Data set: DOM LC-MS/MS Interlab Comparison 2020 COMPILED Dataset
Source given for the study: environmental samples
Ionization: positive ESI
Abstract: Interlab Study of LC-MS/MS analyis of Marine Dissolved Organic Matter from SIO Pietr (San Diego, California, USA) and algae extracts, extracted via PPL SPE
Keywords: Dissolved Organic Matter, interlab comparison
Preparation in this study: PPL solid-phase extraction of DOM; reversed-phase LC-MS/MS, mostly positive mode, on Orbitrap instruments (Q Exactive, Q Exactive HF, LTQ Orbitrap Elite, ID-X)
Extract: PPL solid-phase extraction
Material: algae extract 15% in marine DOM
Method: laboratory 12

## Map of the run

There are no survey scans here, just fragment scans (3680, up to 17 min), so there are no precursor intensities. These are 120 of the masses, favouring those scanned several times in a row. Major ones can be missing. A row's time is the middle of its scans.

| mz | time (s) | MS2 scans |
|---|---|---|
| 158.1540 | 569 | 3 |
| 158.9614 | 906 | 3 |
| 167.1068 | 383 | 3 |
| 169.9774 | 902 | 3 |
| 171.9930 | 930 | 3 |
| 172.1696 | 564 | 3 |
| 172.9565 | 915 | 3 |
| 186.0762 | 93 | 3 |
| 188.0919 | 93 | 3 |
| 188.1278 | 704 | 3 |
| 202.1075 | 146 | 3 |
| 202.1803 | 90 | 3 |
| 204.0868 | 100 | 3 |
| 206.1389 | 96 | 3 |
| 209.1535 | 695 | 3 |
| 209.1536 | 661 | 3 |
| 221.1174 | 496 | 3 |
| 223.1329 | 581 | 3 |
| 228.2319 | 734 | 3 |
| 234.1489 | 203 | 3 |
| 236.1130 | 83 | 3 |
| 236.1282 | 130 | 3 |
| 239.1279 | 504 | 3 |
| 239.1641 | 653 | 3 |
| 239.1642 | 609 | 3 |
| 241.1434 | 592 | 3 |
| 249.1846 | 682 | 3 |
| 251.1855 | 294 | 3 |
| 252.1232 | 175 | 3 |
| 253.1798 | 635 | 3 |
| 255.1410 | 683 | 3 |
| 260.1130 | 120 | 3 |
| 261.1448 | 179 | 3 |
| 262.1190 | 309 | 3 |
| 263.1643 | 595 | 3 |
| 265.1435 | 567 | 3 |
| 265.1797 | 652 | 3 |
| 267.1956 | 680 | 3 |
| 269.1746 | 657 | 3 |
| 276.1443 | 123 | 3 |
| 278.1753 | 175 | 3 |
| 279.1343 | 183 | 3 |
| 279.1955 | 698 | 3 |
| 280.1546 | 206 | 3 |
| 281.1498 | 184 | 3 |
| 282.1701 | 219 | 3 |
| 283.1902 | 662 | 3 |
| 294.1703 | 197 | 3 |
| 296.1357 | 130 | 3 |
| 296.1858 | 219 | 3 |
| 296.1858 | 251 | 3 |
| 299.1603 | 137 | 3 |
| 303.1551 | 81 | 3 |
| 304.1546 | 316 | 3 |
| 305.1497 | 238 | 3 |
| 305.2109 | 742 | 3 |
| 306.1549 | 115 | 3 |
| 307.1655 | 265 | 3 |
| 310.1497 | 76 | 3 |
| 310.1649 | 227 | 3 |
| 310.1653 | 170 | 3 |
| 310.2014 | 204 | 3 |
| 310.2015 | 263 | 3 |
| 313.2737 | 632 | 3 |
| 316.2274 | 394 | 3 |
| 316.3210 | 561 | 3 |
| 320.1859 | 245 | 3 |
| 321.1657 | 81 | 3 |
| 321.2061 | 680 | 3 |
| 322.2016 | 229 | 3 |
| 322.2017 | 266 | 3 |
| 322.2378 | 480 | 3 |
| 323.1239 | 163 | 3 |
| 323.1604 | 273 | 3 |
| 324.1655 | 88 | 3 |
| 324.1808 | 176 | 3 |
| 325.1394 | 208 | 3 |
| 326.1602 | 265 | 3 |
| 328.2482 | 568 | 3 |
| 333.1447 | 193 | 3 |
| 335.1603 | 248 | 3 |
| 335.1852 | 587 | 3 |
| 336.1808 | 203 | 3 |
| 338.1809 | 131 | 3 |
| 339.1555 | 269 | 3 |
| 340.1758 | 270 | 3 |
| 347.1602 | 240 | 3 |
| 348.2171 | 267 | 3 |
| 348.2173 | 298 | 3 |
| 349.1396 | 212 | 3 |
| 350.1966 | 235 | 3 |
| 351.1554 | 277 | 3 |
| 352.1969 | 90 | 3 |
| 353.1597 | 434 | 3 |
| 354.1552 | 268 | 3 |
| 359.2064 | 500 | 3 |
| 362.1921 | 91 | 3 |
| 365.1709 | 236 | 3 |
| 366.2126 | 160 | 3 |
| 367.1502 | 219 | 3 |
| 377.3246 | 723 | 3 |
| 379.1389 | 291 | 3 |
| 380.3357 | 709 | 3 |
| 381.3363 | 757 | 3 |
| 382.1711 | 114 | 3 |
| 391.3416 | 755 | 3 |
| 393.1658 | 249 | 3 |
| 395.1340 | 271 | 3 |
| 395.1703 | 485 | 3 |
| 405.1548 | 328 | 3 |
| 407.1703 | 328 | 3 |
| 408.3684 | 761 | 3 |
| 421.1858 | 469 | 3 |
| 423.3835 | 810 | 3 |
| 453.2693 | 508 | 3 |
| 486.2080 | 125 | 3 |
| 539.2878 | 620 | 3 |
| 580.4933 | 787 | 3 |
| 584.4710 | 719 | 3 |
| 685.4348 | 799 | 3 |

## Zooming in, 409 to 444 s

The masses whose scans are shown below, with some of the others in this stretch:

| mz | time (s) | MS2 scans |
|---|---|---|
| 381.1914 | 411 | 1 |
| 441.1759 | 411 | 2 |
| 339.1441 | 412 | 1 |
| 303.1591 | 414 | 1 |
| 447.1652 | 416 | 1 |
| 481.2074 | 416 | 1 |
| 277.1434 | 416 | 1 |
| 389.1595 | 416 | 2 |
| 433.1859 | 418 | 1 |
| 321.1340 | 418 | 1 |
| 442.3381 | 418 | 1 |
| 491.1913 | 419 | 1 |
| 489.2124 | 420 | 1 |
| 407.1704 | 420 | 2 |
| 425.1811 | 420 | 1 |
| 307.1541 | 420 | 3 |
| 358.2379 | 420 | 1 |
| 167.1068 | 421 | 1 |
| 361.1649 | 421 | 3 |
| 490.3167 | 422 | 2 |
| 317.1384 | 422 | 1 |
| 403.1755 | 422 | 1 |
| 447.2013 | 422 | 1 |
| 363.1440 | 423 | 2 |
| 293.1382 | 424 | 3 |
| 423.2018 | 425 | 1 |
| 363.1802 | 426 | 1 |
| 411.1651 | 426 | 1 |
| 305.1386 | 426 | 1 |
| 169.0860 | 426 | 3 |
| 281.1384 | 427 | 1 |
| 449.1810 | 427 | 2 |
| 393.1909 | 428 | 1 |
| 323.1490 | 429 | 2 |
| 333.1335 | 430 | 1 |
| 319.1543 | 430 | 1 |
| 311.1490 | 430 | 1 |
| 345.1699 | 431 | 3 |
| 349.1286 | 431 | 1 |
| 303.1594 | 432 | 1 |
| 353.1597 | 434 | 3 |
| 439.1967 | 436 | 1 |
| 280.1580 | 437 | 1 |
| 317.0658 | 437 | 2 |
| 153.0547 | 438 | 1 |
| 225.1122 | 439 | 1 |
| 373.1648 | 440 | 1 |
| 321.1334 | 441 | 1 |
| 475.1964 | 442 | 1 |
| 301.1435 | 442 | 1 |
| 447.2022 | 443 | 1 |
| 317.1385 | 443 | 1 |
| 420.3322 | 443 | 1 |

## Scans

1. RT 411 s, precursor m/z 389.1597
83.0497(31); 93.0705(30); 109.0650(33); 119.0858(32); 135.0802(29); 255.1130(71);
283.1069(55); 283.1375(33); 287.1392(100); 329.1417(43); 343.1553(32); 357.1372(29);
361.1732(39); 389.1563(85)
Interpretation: Mass differences fit CH2O2 to 343.1553. Small ions: 119.0858 C9H11+, 109.0650 C7H9O+, 93.0705 C7H9+, 83.0497 C5H7O+.

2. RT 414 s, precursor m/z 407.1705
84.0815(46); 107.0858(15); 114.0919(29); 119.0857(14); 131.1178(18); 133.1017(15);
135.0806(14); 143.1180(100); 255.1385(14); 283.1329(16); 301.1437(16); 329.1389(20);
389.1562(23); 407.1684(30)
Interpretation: Small ions: 143.1180 C7H15N2O+, 135.0806 C9H11O+, 119.0857 C9H11+, 114.0919 C6H12NO+, 107.0858 C8H11+, 84.0815 C5H10N+. Commonly read as 84.0815 (lysine or pipecolate immonium), though other structures fit. Tentative formulas, best first: C22H23N4O4+, score 0.08.

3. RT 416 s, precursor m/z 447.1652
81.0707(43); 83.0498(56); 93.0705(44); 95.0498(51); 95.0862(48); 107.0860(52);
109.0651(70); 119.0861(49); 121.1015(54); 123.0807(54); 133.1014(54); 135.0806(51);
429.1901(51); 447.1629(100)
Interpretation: The ion is C23H27O9+. Confidence 0.92.
Annotated peaks:
  81.0707 C6H9+
  83.0498 C5H7O+
  93.0705 C7H9+
  95.0498 C6H7O+
  95.0862 C7H11+
  107.0860 C8H11+
  109.0651 C7H9O+
  119.0861 C9H11+
  135.0806 C9H11O+
  447.1629 C23H27O9+ precursor

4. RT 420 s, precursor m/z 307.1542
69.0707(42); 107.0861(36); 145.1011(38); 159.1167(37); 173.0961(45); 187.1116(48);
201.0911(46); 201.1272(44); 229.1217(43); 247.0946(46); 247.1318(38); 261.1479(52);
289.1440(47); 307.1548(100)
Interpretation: C17H23O5+; most likely C17H22O5 as [M+H]+. No structure assigned. Confidence 0.77.
Annotated peaks:
  69.0707 C5H9+
  107.0861 C8H11+
  145.1011 C11H13+
  159.1167 C12H15+
  173.0961 C12H13O+
  187.1116 C13H15O+
  201.0911 C13H13O2+
  201.1272 C14H17O+
  289.1440 C17H21O4+ (loss of H2O)
  307.1548 C17H23O5+ precursor

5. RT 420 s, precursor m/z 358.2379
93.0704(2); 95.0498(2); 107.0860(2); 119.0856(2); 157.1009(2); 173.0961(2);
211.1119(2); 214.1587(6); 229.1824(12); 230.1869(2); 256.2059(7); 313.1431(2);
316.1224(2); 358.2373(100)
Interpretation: The ion is C22H32NO3+. Confidence 0.92.
Annotated peaks:
  93.0704 C7H9+
  95.0498 C6H7O+
  107.0860 C8H11+
  119.0856 C9H11+
  157.1009 C12H13+
  173.0961 C12H13O+
  211.1119 C15H15O+
  214.1587 C15H20N+
  229.1824 C16H23N+•
  256.2059 C18H26N+
  358.2373 C22H32NO3+ precursor

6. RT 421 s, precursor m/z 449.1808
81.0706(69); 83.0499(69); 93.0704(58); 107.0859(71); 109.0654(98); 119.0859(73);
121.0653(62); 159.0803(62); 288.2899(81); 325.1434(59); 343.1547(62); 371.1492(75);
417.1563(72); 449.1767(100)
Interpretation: C23H29O9+; most likely C23H28O9 as [M+H]+. No structure assigned. Confidence 0.92.
Annotated peaks:
  81.0706 C6H9+
  83.0499 C5H7O+
  93.0704 C7H9+
  107.0859 C8H11+
  109.0654 C7H9O+
  119.0859 C9H11+
  121.0653 C8H9O+
  159.0803 C11H11O+
  325.1434 C20H21O4+
  343.1547 C20H23O5+
  371.1492 C21H23O6+ (loss of C2H6O3)
  417.1563 C22H25O8+ (loss of CH4O)
  449.1767 C23H29O9+ precursor

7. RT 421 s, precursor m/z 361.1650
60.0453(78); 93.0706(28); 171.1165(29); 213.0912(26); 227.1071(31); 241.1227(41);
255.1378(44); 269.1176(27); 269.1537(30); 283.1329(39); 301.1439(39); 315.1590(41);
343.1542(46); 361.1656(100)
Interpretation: C20H25O6+; most likely C20H24O6 as [M+H]+. No structure assigned. Confidence 0.88.
Annotated peaks:
  93.0706 C7H9+
  171.1165 C13H15+
  213.0912 C14H13O2+
  227.1071 C15H15O2+
  241.1227 C16H17O2+
  255.1378 C17H19O2+
  269.1176 C17H17O3+ (loss of C3H8O3)
  269.1537 C18H21O2+ (loss of C2H4O4)
  283.1329 C18H19O3+ (loss of C2H6O3)
  301.1439 C18H21O4+ (loss of C2H4O2)
  315.1590 C19H23O4+ (loss of CH2O2)
  343.1542 C20H23O5+ (loss of H2O)
  361.1656 C20H25O6+ precursor

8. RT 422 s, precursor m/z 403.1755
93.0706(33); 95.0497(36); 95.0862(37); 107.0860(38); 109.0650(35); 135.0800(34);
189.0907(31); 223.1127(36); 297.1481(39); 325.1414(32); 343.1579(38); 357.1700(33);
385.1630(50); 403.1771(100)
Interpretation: C22H27O7+; most likely C22H26O7 as [M+H]+. No structure assigned. Confidence 0.83.
Candidates for C22H26O7 [M+H]+, with the chance of each:
  C=C(C)C1CC(=O)C2(C(=O)OC)C(OC)C(=O)C3=C(C)CC4OC(=O)C(C34)C2C1: 4%
  CC(C)C12OC1C1OC13C1(C)CCC4=C(COC4=O)C1CC1OC13C2(O)C1CO1: 3%
  C=C(C)C1Cc2oc(cc2C(=O)OC)C(C(=C)C)C2C=C(C(=O)O2)C(OC)C1O: 3%
  other: 90%
Annotated peaks:
  93.0706 C7H9+
  95.0497 C6H7O+
  95.0862 C7H11+
  107.0860 C8H11+
  109.0650 C7H9O+
  135.0800 C9H11O+
  189.0907 C12H13O2+
  223.1127 C16H15O+
  357.1700 C21H25O5+ (loss of CH2O2)
  403.1771 C22H27O7+ precursor

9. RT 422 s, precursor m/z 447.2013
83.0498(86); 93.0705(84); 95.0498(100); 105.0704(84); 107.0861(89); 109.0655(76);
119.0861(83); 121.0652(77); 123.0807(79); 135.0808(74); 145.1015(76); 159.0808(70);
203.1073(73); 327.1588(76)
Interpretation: C24H31O8+; most likely C24H30O8 as [M+H]+. No structure assigned. Confidence 0.71.
Annotated peaks:
  83.0498 C5H7O+
  93.0705 C7H9+
  95.0498 C6H7O+
  105.0704 C8H9+
  107.0861 C8H11+
  109.0655 C7H9O+
  119.0861 C9H11+
  121.0652 C8H9O+
  135.0808 C9H11O+
  145.1015 C11H13+
  159.0808 C11H11O+
  203.1073 C13H15O2+
  327.1588 C20H23O4+

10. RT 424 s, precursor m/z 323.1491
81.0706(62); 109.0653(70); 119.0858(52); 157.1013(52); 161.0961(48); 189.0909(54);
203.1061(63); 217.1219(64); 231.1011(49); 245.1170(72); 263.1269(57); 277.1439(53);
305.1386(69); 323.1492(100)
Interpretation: C17H23O6+; most likely C17H22O6 as [M+H]+. No structure assigned. Confidence 0.89.
Annotated peaks:
  81.0706 C6H9+
  109.0653 C7H9O+
  119.0858 C9H11+
  157.1013 C12H13+
  161.0961 C11H13O+
  189.0909 C12H13O2+
  245.1170 C15H17O3+ (loss of C2H6O3)
  277.1439 C16H21O4+ (loss of CH2O2)
  305.1386 C17H21O5+ (loss of H2O)
  323.1492 C17H23O6+ precursor

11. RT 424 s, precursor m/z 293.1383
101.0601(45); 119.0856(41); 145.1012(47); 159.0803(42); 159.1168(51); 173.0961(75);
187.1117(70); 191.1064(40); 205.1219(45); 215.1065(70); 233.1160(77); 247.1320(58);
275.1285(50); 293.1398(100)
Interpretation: The ion is C16H21O5+. Confidence 1.00.
Annotated peaks:
  101.0601 C5H9O2+
  119.0856 C9H11+
  145.1012 C11H13+
  159.0803 C11H11O+
  159.1168 C12H15+
  173.0961 C12H13O+
  187.1117 C13H15O+
  191.1064 C12H15O2+
  215.1065 C14H15O2+ (loss of C2H6O3)
  275.1285 C16H19O4+ (loss of H2O)
  293.1398 C16H21O5+ precursor

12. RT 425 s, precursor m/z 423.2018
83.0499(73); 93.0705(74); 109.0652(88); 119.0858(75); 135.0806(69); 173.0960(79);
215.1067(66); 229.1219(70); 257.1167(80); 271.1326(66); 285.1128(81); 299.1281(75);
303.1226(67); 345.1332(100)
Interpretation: C22H31O8+; most likely C22H30O8 as [M+H]+. No structure assigned. Confidence 0.89.
Annotated peaks:
  83.0499 C5H7O+
  93.0705 C7H9+
  109.0652 C7H9O+
  119.0858 C9H11+
  135.0806 C9H11O+
  173.0960 C12H13O+
  215.1067 C14H15O2+
  303.1226 C17H19O5+
  345.1332 C19H21O6+

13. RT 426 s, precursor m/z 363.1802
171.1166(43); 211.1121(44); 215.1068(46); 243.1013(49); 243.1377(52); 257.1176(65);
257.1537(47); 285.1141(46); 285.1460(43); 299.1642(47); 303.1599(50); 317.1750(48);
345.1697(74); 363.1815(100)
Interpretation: C20H27O6+; most likely C20H26O6 as [M+H]+. No structure assigned. Confidence 0.83.
Annotated peaks:
  171.1166 C13H15+
  211.1121 C15H15O+
  215.1068 C14H15O2+
  257.1176 C16H17O3+
  257.1537 C17H21O2+
  285.1141 C17H17O4+
  299.1642 C19H23O3+ (loss of CH2O2 + H2O)
  303.1599 C18H23O4+ (loss of C2H4O2)
  317.1750 C19H25O4+ (loss of CH2O2)
  345.1697 C20H25O5+ (loss of H2O)
  363.1815 C20H27O6+ precursor

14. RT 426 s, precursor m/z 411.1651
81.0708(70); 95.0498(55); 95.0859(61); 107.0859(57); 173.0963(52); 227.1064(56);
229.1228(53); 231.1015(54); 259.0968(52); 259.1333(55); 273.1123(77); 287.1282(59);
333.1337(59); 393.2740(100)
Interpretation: C20H27O9+; most likely C20H26O9 as [M+H]+. No structure assigned. Confidence 0.87.
Annotated peaks:
  81.0708 C6H9+
  95.0498 C6H7O+
  95.0859 C7H11+
  107.0859 C8H11+
  173.0963 C12H13O+
  227.1064 C15H15O2+
  229.1228 C15H17O2+
  231.1015 C14H15O3+
  259.0968 C15H15O4+
  259.1333 C16H19O3+
  273.1123 C16H17O4+
  287.1282 C17H19O4+
  333.1337 C18H21O6+ (loss of C2H6O3)

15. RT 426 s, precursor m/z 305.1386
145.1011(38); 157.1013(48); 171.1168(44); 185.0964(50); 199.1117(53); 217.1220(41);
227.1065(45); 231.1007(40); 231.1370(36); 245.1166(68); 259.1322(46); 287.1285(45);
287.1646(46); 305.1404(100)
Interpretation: The ion is C17H21O5+. Confidence 1.00.
Annotated peaks:
  145.1011 C11H13+
  157.1013 C12H13+
  171.1168 C13H15+
  185.0964 C13H13O+
  199.1117 C14H15O+
  217.1220 C14H17O2+ (loss of C3H4O3)
  227.1065 C15H15O2+ (loss of C2H6O3)
  287.1285 C17H19O4+ (loss of H2O)
  305.1404 C17H21O5+ precursor

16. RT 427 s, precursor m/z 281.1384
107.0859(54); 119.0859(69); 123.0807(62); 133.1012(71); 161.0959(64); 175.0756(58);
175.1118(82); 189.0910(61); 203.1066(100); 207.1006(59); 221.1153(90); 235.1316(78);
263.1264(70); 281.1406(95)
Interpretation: C15H21O5+; most likely C15H20O5 as [M+H]+. No structure assigned. Confidence 0.84.
Annotated peaks:
  107.0859 C8H11+
  119.0859 C9H11+
  161.0959 C11H13O+
  175.0756 C11H11O2+
  175.1118 C12H15O+
  189.0910 C12H13O2+ (loss of C3H8O3)
  203.1066 C13H15O2+ (loss of C2H6O3)
  281.1406 C15H21O5+ precursor

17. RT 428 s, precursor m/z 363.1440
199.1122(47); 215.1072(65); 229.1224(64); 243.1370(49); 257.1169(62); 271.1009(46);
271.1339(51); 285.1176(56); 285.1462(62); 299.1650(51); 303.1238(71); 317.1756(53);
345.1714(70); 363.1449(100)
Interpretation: C19H23O7+; most likely C19H22O7 as [M+H]+. No structure assigned. Confidence 0.86.
Candidates for C19H22O7 [M+H]+, with the chance of each:
  Nagilactone C, CC(C)c1oc(=O)cc2c1C(O)C1OC(=O)C3(C)C(O)C4OC4C2(C)C13: 14%
  CC1C(=O)OC2CC34C5OC(=O)C3(OC3OC(=O)C(C)C34C(C)C5C)C21: 4%
  other: 82%
Annotated peaks:
  199.1122 C14H15O+
  215.1072 C14H15O2+
  229.1224 C15H17O2+
  271.1339 C17H19O3+ (loss of C2H4O4)
  303.1238 C17H19O5+ (loss of C2H4O2)
  363.1449 C19H23O7+ precursor

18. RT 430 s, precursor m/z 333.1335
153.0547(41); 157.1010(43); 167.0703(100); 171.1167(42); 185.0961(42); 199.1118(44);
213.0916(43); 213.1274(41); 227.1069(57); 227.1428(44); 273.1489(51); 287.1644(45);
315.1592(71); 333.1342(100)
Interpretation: Tentative composition C18H21O6+. Confidence 0.75.
Annotated peaks:
  153.0547 C8H9O3+
  157.1010 C12H13+
  167.0703 C9H11O3+
  171.1167 C13H15+
  185.0961 C13H13O+
  199.1118 C14H15O+
  213.0916 C14H13O2+
  213.1274 C15H17O+
  227.1069 C15H15O2+
  227.1428 C16H19O+
  333.1342 C18H21O6+ precursor

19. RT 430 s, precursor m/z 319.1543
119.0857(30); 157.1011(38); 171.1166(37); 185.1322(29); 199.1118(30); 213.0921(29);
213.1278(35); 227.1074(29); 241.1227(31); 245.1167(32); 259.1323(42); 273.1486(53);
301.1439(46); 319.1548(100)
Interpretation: C18H23O5+; most likely C18H22O5 as [M+H]+. No structure assigned. Confidence 0.83.
Annotated peaks:
  119.0857 C9H11+
  157.1011 C12H13+
  171.1166 C13H15+
  185.1322 C14H17+
  199.1118 C14H15O+
  213.0921 C14H13O2+
  213.1278 C15H17O+
  227.1074 C15H15O2+ (loss of C3H8O3)
  241.1227 C16H17O2+ (loss of C2H6O3)
  273.1486 C17H21O3+ (loss of CH2O2)
  301.1439 C18H21O4+ (loss of H2O)
  319.1548 C18H23O5+ precursor

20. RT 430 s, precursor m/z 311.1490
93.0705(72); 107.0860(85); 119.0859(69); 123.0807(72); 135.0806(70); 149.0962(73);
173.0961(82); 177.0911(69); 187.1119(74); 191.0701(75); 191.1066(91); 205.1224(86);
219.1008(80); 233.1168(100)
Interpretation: C16H23O6+; most likely C16H22O6 as [M+H]+. No structure assigned. Confidence 0.90.
Annotated peaks:
  93.0705 C7H9+
  107.0860 C8H11+
  119.0859 C9H11+
  135.0806 C9H11O+
  149.0962 C10H13O+
  173.0961 C12H13O+
  177.0911 C11H13O2+
  187.1119 C13H15O+
  191.0701 C11H11O3+
  191.1066 C12H15O2+
  205.1224 C13H17O2+

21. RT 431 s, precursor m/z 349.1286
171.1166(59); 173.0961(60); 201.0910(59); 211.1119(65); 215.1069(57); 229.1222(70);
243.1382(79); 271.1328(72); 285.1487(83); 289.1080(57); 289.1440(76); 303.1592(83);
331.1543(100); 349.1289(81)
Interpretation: Tentative composition C18H21O7+. Confidence 0.75.
Annotated peaks:
  171.1166 C13H15+
  173.0961 C12H13O+
  201.0910 C13H13O2+
  211.1119 C15H15O+
  215.1069 C14H15O2+
  229.1222 C15H17O2+
  243.1382 C16H19O2+
  271.1328 C17H19O3+ (loss of CH2O4)
  289.1080 C16H17O5+ (loss of C2H4O2)
  349.1289 C18H21O7+ precursor

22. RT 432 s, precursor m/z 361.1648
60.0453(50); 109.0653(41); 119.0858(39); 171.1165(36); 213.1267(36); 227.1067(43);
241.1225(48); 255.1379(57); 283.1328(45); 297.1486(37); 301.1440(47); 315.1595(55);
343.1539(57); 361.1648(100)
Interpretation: C20H25O6+; most likely C20H24O6 as [M+H]+. No structure assigned. Confidence 0.87.
Annotated peaks:
  109.0653 C7H9O+
  119.0858 C9H11+
  171.1165 C13H15+
  227.1067 C15H15O2+
  241.1225 C16H17O2+
  255.1379 C17H19O2+
  283.1328 C18H19O3+ (loss of C2H6O3)
  297.1486 C19H21O3+ (loss of CH2O2 + H2O)
  301.1440 C18H21O4+ (loss of C2H4O2)
  315.1595 C19H23O4+ (loss of CH2O2)
  343.1539 C20H23O5+ (loss of H2O)
  361.1648 C20H25O6+ precursor

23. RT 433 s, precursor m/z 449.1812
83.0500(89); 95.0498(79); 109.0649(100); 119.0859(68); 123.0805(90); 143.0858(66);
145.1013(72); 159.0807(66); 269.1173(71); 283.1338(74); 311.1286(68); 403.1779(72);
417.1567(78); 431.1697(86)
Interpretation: C23H29O9+; most likely C23H28O9 as [M+H]+. No structure assigned. Confidence 0.88.
Annotated peaks:
  83.0500 C5H7O+
  95.0498 C6H7O+
  109.0649 C7H9O+
  119.0859 C9H11+
  143.0858 C11H11+
  145.1013 C11H13+
  159.0807 C11H11O+
  269.1173 C17H17O3+
  283.1338 C18H19O3+
  311.1286 C19H19O4+
  403.1779 C22H27O7+ (loss of CH2O2)
  417.1567 C22H25O8+ (loss of CH4O)

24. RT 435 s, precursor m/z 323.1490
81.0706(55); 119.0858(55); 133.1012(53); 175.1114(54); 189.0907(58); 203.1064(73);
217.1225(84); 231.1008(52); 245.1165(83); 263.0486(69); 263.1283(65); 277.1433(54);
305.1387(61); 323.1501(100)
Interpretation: C17H23O6+; most likely C17H22O6 as [M+H]+. No structure assigned. Confidence 0.90.
Annotated peaks:
  81.0706 C6H9+
  119.0858 C9H11+
  175.1114 C12H15O+
  189.0907 C12H13O2+
  203.1064 C13H15O2+
  217.1225 C14H17O2+
  263.1283 C15H19O4+ (loss of C2H4O2)
  277.1433 C16H21O4+ (loss of CH2O2)
  305.1387 C17H21O5+ (loss of H2O)
  323.1501 C17H23O6+ precursor

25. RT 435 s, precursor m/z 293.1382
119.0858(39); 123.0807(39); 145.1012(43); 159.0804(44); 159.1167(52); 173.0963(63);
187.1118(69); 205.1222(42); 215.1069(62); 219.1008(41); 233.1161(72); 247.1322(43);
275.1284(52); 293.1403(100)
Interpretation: The ion is C16H21O5+. Confidence 1.00.
Annotated peaks:
  119.0858 C9H11+
  145.1012 C11H13+
  159.0804 C11H11O+
  159.1167 C12H15+
  173.0963 C12H13O+
  187.1118 C13H15O+
  205.1222 C13H17O2+ (loss of C3H4O3)
  215.1069 C14H15O2+ (loss of C2H6O3)
  275.1284 C16H19O4+ (loss of H2O)
  293.1403 C16H21O5+ precursor

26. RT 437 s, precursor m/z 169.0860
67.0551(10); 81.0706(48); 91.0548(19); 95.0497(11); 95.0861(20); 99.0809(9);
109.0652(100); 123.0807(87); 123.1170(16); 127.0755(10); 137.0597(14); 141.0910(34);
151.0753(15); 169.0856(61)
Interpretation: The ion is C9H13O3+. Confidence 1.00.
Candidates, with the chance of each:
  4,7-dioxononanoic acid, CCC(=O)CCC(=O)CCC(=O)O as [M+H-H2O]+: 7%
  Epoxyoxophorone, CC1(C)CC(=O)C2OC2(C)C1=O as [M+H]+: 4%
  other: 89%
Annotated peaks:
  67.0551 C5H7+
  81.0706 C6H9+ (loss of C3H4O3)
  91.0548 C7H7+ (loss of C2H6O3)
  95.0497 C6H7O+ (loss of C3H6O2)
  95.0861 C7H11+ (loss of C2H2O3)
  99.0809 C6H11O+ (loss of C3H2O2)
  109.0652 C7H9O+ (loss of C2H4O2)
  127.0755 C7H11O2+ (loss of C2H2O)
  137.0597 C8H9O2+ (loss of CH4O)
  141.0910 C8H13O2+ (loss of CO)
  151.0753 C9H11O2+ (loss of H2O)
  169.0856 C9H13O3+ precursor

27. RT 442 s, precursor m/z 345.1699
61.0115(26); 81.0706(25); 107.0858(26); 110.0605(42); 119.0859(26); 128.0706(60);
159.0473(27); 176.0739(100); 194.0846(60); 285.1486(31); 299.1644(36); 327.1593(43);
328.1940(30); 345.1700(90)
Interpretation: The ion is C20H25O5+. Confidence 0.98.
Annotated peaks:
  81.0706 C6H9+
  107.0858 C8H11+
  119.0859 C9H11+
  285.1486 C18H21O3+ (loss of C2H4O2)
  299.1644 C19H23O3+ (loss of CH2O2)
  327.1593 C20H23O4+ (loss of H2O)
  345.1700 C20H25O5+ precursor

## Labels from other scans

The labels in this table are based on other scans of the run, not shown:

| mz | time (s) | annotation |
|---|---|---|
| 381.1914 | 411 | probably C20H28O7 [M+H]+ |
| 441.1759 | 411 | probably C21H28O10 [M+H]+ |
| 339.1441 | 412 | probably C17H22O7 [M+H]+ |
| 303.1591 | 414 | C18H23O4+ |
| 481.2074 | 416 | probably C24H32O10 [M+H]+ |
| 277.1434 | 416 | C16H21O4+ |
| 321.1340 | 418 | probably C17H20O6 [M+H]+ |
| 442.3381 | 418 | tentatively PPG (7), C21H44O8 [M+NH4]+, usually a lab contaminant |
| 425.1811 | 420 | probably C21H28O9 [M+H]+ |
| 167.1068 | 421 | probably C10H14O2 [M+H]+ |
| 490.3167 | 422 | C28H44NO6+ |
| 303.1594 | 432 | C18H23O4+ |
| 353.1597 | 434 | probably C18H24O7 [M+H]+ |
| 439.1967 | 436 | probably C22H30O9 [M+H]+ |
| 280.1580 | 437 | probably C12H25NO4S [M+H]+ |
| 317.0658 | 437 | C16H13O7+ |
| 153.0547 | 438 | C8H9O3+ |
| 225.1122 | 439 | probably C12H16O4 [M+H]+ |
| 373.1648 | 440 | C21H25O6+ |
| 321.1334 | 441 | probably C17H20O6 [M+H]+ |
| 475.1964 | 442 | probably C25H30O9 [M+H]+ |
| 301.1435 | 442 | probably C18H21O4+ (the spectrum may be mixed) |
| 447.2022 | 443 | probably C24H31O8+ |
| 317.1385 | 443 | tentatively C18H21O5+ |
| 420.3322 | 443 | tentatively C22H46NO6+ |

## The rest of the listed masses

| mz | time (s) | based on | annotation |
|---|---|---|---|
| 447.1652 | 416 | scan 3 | C23H27O9+ |
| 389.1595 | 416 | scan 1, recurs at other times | unlabelled (perhaps background, or a peak's tail) |
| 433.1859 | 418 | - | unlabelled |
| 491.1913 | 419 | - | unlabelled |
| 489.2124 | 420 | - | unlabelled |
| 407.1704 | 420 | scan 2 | unlabelled |
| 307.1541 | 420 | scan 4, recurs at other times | probably C17H22O5 [M+H]+ (perhaps background, or a peak's tail) |
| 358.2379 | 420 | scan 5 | C22H32NO3+ |
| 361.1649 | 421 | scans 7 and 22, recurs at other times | probably C20H24O6 [M+H]+ (perhaps background, or a peak's tail) |
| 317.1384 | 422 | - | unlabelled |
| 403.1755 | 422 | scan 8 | probably C22H26O7 [M+H]+ |
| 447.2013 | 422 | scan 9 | probably C24H30O8 [M+H]+ |
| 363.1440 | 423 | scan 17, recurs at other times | probably C19H22O7 [M+H]+ (perhaps background, or a peak's tail) |
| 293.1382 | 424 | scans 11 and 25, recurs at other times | C16H21O5+ (perhaps background, or a peak's tail) |
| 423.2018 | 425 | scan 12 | probably C22H30O8 [M+H]+ |
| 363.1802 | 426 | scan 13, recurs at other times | probably C20H26O6 [M+H]+ (perhaps background, or a peak's tail) |
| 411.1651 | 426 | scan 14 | probably C20H26O9 [M+H]+ |
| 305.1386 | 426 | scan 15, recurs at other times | C17H21O5+ (perhaps background, or a peak's tail) |
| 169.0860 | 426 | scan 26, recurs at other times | C9H13O3+ (perhaps background, or a peak's tail) |
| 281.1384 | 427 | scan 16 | probably C15H20O5 [M+H]+ |
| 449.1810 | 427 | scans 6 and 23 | probably C23H28O9 [M+H]+ |
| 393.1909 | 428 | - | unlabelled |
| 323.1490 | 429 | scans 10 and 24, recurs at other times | probably C17H22O6 [M+H]+ (perhaps background, or a peak's tail) |
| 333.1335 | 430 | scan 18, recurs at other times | tentatively C18H21O6+ (perhaps background, or a peak's tail) |
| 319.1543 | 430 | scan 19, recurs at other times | probably C18H22O5 [M+H]+ (perhaps background, or a peak's tail) |
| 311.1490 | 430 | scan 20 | probably C16H22O6 [M+H]+ |
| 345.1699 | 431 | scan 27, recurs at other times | C20H25O5+ (perhaps background, or a peak's tail) |
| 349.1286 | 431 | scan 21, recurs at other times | tentatively C18H21O7+ (perhaps background, or a peak's tail) |